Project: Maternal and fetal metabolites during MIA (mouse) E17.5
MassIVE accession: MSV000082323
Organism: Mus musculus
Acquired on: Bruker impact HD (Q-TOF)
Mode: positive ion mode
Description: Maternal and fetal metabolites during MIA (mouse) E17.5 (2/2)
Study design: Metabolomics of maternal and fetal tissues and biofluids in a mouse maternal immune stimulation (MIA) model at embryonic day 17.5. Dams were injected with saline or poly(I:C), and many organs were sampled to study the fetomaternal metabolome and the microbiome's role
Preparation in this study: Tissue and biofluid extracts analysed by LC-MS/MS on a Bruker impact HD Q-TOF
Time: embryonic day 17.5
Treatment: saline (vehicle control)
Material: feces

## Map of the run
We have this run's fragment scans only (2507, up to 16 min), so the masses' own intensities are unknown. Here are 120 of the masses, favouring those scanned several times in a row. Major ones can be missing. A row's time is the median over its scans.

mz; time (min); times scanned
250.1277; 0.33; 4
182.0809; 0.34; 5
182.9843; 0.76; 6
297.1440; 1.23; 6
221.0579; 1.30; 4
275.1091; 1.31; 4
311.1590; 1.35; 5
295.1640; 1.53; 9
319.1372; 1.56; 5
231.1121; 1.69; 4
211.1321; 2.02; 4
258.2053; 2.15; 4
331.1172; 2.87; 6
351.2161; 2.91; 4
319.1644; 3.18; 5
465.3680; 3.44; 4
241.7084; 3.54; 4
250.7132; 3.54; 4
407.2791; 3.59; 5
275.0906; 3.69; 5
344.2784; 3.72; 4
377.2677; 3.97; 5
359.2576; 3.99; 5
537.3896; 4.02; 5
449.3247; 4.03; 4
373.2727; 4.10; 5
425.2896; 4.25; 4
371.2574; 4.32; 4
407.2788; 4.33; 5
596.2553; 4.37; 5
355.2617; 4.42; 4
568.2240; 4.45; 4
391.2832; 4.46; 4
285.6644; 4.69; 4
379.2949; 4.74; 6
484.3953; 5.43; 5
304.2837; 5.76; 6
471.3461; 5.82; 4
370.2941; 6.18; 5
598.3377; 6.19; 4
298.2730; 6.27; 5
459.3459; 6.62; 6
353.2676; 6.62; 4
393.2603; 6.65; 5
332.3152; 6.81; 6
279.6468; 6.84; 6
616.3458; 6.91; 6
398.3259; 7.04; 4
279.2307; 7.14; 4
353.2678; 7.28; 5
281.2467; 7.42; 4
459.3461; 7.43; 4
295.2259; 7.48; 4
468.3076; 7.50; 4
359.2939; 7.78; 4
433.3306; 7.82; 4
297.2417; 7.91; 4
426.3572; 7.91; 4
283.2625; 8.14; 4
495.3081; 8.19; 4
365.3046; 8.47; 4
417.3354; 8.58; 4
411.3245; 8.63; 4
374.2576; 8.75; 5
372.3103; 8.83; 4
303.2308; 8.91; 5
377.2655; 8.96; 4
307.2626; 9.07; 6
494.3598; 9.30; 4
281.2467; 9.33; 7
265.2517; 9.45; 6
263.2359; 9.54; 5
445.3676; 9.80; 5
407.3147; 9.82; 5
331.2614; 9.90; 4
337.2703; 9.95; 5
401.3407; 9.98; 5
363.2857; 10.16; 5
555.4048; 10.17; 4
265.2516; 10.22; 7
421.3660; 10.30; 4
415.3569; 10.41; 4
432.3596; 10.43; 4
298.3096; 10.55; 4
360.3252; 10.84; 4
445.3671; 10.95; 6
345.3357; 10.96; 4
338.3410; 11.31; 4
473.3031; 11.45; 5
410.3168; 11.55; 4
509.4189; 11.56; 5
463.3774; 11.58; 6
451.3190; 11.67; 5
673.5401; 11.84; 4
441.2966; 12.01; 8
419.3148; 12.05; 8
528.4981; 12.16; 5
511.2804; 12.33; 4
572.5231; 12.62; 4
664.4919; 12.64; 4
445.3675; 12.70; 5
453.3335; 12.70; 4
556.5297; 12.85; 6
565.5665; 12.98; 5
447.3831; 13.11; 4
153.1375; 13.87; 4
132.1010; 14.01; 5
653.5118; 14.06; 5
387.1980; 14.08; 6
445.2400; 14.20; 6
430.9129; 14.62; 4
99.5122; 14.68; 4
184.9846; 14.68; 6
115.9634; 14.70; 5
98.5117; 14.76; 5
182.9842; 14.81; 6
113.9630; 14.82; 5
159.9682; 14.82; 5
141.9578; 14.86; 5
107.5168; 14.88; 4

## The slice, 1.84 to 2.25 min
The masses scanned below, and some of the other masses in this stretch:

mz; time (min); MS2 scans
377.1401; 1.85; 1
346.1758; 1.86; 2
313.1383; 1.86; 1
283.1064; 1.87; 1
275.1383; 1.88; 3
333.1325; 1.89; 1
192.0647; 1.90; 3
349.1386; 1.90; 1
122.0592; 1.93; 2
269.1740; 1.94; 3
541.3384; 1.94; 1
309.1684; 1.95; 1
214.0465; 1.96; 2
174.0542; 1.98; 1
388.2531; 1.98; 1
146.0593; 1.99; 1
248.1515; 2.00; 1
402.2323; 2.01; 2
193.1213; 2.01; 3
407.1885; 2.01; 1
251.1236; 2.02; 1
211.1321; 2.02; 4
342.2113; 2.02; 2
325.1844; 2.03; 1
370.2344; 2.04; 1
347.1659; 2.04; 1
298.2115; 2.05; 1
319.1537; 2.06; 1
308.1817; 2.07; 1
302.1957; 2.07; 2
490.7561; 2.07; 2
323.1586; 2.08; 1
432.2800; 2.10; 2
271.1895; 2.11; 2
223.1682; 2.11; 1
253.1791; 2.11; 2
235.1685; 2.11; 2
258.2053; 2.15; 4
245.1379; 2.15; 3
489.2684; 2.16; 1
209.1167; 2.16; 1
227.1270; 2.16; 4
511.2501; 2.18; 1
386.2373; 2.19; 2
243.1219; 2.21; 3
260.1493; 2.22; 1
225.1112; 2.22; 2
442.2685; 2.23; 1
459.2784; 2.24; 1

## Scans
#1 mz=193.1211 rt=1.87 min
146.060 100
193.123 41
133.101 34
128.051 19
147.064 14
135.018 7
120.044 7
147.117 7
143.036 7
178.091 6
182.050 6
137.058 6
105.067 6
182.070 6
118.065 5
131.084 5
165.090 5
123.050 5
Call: Tentative composition C12H17O2+. A better scan would help confirm this.

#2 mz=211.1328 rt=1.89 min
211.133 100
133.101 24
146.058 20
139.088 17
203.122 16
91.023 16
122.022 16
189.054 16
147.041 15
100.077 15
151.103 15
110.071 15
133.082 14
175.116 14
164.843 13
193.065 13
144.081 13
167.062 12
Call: Tentative composition C12H19O3+. Some main peaks are unassigned, so the spectrum may be mixed.

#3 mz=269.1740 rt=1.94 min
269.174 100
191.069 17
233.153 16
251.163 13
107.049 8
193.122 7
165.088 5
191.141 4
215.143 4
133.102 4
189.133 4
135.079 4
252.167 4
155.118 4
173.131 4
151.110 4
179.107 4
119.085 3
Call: Likely formula C15H24O4 ([M+H]+, ion C15H25O4+). A better scan would help confirm this. Estimated probability 0.82.
Candidates for C15H24O4 [M+H]+, with the chance of each:
  Deoxydihydro-artemisinin, CC1CCC2C(C)C(O)OC3OC4(C)CCC1C32O4 (0.09)
  CC1CCC2C(C)COC3OC4(C)CCC1C32OO4 (0.03)
  none of these (0.88)
Peaks:
  107.049: C7H7O+
  119.085: C9H11+
  133.102: C10H13+
  151.110: C10H15O+
  173.131: C13H17+
  179.107: C11H15O2+ (loss of C4H10O2)
  193.122: C12H17O2+ (loss of C3H8O2)
  215.143: C15H19O+ (loss of 3 H2O)
  233.153: C15H21O2+ (loss of 2 H2O)
  251.163: C15H23O3+ (loss of H2O)
  269.174: C15H25O4+ (precursor)

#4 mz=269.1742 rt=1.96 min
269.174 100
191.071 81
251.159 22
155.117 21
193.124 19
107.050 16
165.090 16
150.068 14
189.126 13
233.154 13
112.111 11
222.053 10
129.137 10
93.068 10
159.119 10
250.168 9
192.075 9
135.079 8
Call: The ion is C15H25O4+. A better scan would help confirm this.

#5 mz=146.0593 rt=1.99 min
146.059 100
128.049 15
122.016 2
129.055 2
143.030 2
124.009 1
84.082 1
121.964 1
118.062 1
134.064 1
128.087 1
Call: The ion is C9H8NO+. Possibly formed in the source. Estimated probability 0.98.
Peaks:
  128.049: C9H6N+ (loss of H2O)
  146.059: C9H8NO+ (precursor)

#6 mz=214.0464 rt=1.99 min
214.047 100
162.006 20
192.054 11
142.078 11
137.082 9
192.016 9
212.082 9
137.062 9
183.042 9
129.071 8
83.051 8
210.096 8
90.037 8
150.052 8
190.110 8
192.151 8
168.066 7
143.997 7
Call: Tentative composition C10H9NNaO3+. Another ion of the same compound would help confirm this.

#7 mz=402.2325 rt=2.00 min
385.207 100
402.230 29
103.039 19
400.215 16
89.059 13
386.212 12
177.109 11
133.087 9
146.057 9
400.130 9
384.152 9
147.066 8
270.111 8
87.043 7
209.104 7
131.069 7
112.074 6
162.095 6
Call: Tentative formulas, best first: C16H36NO10+, score 0.60. If C16H36NO10+: assigned ions: 385.207 C16H33O10+, 131.069 C6H11O3+, 103.039 C4H7O3+, 89.059 C4H9O2+, 87.043 C4H7O2+. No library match.

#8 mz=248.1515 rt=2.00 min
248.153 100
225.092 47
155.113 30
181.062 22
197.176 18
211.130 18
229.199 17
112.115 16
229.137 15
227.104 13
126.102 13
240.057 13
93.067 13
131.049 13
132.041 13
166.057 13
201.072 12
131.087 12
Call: Low-mass fragments fit 126.102 C6H12N3+. No formula scored well. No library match.

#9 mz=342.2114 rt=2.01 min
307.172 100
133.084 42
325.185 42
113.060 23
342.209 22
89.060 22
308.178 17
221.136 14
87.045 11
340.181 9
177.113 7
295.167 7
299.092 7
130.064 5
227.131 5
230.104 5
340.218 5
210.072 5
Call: Losses from the precursor: NH3 to 325.185. Low-mass fragments fit 130.064 C9H8N+, 89.060 C4H9O2+. Commonly read as 89.060 (polyethylene glycol unit), though other structures fit. No formula scored well. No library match.

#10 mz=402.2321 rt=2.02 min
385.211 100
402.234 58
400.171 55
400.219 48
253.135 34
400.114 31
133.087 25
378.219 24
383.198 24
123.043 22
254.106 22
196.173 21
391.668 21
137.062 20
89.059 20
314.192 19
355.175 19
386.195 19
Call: Low-mass fragments fit 89.059 C4H9O2+. Commonly read as 89.059 (polyethylene glycol unit), though other structures fit. No formula scored well. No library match.

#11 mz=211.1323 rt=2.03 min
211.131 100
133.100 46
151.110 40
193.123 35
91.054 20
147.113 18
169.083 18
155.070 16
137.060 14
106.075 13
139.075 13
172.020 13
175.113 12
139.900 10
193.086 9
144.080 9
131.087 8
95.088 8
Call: The ion is C12H19O3+.

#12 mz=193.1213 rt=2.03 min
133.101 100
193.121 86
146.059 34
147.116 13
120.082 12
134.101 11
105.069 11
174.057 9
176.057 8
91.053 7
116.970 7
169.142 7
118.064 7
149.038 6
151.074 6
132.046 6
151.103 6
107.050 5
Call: Losses from the precursor: CH2O2 to 147.116, C2H4O2 to 133.101. Low-mass fragments fit 147.116 C11H15+, 133.101 C10H13+, 118.064 C8H8N+, 105.069 C8H9+. No formula scored well. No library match.

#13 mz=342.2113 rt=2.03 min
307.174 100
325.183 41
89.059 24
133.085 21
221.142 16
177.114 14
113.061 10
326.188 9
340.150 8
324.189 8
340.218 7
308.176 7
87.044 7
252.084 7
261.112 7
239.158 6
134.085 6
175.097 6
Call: Losses from the precursor: NH3 to 325.183, H2O + NH3 to 307.174. Tentative formulas, best first: C14H32NO8+, score 0.75. The first would be C14H28O8 as [M+NH4]+. If C14H32NO8+: peaks explained: 325.183 C14H29O8+, 307.174 C14H27O7+, 133.085 C6H13O3+, 89.059 C4H9O2+, 87.044 C4H7O2+. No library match.

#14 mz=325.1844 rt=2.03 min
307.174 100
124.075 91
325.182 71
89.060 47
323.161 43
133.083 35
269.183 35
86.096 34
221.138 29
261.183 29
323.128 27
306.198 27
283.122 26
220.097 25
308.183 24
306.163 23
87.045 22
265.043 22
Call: Losses from the precursor: H2O to 307.174. Low-mass fragments fit 86.096 C5H12N+. Commonly read as 86.096 (leucine or isoleucine immonium), though other structures fit. No formula scored well. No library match.

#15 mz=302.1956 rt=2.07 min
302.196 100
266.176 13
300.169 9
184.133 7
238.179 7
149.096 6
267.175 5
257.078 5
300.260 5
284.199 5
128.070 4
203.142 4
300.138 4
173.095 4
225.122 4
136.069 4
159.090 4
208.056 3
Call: Tentative composition C15H28NO5+.

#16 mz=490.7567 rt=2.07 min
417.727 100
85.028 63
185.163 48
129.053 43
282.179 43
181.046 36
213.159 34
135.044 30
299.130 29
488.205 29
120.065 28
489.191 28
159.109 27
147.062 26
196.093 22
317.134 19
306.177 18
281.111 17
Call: Low-mass fragments fit 120.065 C4H10NO3+, 85.028 C4H5O2+. No formula scored well. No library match.

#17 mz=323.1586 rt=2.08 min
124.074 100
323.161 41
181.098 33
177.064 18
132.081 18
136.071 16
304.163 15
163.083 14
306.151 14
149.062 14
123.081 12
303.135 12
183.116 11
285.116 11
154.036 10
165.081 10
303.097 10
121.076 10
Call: Tentative composition C16H23N2O5+. A better scan would help confirm this. Estimated probability 0.73.
Peaks:
  121.076: C7H9N2+
  123.081: C8H11O+
  124.074: C7H10NO+
  132.081: C9H10N+
  177.064: C9H9N2O2+
  183.116: C14H15+
  323.161: C16H23N2O5+ (precursor)

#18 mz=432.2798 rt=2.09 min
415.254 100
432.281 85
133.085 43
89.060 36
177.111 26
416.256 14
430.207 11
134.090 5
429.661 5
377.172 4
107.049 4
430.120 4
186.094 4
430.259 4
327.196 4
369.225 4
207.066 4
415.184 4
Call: Low-mass fragments fit 133.085 C6H13O3+, 89.060 C4H9O2+. Commonly read as 133.085 (polyethylene glycol unit), 89.060 (polyethylene glycol unit), though other structures fit. No formula scored well. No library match.

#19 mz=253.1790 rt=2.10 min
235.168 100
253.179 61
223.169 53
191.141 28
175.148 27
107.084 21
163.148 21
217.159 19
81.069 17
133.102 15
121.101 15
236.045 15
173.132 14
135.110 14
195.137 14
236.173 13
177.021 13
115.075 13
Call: The ion is C15H25O3+. Estimated probability 1.00.
Peaks:
  81.069: C6H9+
  107.084: C8H11+
  115.075: C6H11O2+
  121.101: C9H13+
  133.102: C10H13+
  163.148: C12H19+ (loss of C3H6O3)
  173.132: C13H17+
  175.148: C13H19+ (loss of C2H6O3)
  191.141: C13H19O+ (loss of C2H6O2)
  195.137: C12H19O2+ (loss of C3H6O)
  217.159: C15H21O+ (loss of 2 H2O)
  223.169: C14H23O2+ (loss of CH2O)
  235.168: C15H23O2+ (loss of H2O)
  253.179: C15H25O3+ (precursor)

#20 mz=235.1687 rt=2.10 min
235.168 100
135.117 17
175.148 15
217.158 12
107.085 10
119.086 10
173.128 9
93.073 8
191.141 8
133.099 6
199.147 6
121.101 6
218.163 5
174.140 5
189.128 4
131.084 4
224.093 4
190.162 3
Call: Losses from the precursor: H2O to 217.158, 2 H2O to 199.147, C2H4O2 to 175.148. Low-mass fragments fit 135.117 C10H15+, 121.101 C9H13+, 119.086 C9H11+, 107.085 C8H11+. No formula scored well. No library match.

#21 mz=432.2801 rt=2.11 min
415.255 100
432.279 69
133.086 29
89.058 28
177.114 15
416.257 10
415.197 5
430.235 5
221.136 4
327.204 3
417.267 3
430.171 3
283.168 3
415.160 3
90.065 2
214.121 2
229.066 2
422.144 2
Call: Low-mass fragments fit 133.086 C6H13O3+. Commonly read as 133.086 (polyethylene glycol unit), though other structures fit. No formula scored well. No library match.

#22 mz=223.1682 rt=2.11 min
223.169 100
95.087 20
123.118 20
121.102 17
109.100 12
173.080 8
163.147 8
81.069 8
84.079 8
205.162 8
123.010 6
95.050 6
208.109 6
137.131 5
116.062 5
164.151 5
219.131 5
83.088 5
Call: Losses from the precursor: C2H4O2 to 163.147. Low-mass fragments fit 121.102 C9H13+, 81.069 C6H9+. No formula scored well. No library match.

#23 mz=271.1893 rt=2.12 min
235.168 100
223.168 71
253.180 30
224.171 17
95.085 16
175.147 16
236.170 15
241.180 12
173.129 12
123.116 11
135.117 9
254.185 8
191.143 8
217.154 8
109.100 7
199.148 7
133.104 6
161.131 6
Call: Likely formula C15H26O4 ([M+H]+, ion C15H27O4+). Estimated probability 0.81.
Peaks:
  95.085: C7H11+
  109.100: C8H13+
  123.116: C9H15+
  175.147: C13H19+
  191.143: C13H19O+
  199.148: C15H19+
  223.168: C14H23O2+ (loss of CH4O2)
  235.168: C15H23O2+ (loss of 2 H2O)
  241.180: C14H25O3+ (loss of CH2O)
  253.180: C15H25O3+ (loss of H2O)

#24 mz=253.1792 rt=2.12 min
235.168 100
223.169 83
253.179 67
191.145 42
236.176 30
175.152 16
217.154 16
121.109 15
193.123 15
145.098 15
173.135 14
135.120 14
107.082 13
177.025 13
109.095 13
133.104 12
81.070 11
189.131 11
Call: Elutes with scan 23, and together they fit one molecule, C15H26O4, as [M+H]+ there and [M+H-H2O]+ here. That would make the ion C15H25O3+.

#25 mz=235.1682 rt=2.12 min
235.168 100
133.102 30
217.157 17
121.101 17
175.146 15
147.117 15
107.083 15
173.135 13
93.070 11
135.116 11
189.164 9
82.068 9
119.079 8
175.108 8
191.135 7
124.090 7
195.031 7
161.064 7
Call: The ion is C15H23O2+.

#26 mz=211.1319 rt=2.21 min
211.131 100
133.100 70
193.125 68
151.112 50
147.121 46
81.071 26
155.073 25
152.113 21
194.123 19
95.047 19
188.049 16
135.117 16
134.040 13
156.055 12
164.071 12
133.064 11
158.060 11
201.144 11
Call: The ion is C12H19O3+.

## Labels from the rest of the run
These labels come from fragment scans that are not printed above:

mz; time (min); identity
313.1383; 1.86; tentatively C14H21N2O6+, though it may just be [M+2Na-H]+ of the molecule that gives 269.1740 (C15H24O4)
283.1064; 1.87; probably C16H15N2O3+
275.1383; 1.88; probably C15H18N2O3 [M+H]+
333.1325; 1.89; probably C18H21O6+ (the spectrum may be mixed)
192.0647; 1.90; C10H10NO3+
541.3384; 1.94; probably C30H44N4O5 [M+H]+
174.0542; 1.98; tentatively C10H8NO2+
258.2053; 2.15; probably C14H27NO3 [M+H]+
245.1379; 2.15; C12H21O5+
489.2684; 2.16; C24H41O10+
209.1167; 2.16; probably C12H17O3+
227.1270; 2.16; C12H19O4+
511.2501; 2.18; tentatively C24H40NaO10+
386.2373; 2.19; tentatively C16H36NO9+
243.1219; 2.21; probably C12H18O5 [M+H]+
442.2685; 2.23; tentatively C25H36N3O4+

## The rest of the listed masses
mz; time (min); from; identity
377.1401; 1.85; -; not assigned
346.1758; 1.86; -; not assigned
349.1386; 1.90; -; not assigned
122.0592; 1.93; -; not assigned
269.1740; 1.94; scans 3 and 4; probably C15H24O4 [M+H]+
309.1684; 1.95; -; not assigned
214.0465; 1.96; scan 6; tentatively C10H9NNaO3+
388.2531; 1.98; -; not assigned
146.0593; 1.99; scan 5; probably C9H8NO+
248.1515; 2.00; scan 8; not assigned
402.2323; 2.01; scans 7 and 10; not assigned
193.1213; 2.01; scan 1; tentatively C12H17O2+
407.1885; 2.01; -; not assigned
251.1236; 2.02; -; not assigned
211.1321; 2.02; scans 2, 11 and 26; tentatively C12H19O3+ (the spectrum may be mixed)
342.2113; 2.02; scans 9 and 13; not assigned
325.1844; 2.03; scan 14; not assigned
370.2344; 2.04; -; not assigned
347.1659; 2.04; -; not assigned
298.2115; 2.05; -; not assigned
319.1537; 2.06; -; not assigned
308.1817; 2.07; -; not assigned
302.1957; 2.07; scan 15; tentatively C15H28NO5+
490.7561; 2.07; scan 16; not assigned
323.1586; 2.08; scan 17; tentatively C16H23N2O5+
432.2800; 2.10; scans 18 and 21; not assigned
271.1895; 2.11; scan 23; probably C15H26O4 [M+H]+
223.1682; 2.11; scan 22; not assigned
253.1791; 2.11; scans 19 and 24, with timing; probably [M+H-H2O]+ of the molecule that gives 271.1895 (C15H26O4)
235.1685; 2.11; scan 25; probably C15H23O2+
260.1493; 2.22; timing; probably [M+NH4]+ of the molecule that gives 243.1219 (C12H18O5)
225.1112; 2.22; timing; probably [M+H-H2O]+ of the molecule that gives 243.1219 (C12H18O5)
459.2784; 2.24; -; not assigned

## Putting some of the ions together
- At 2.11 min, 2 masses probably come from one molecule, C15H26O4: 271.1895 [M+H]+ and 253.1791 [M+H-H2O]+.
- At 2.21 min, 3 masses probably come from one molecule, C12H18O5: 243.1219 [M+H]+, 260.1493 [M+NH4]+ and 225.1112 [M+H-H2O]+.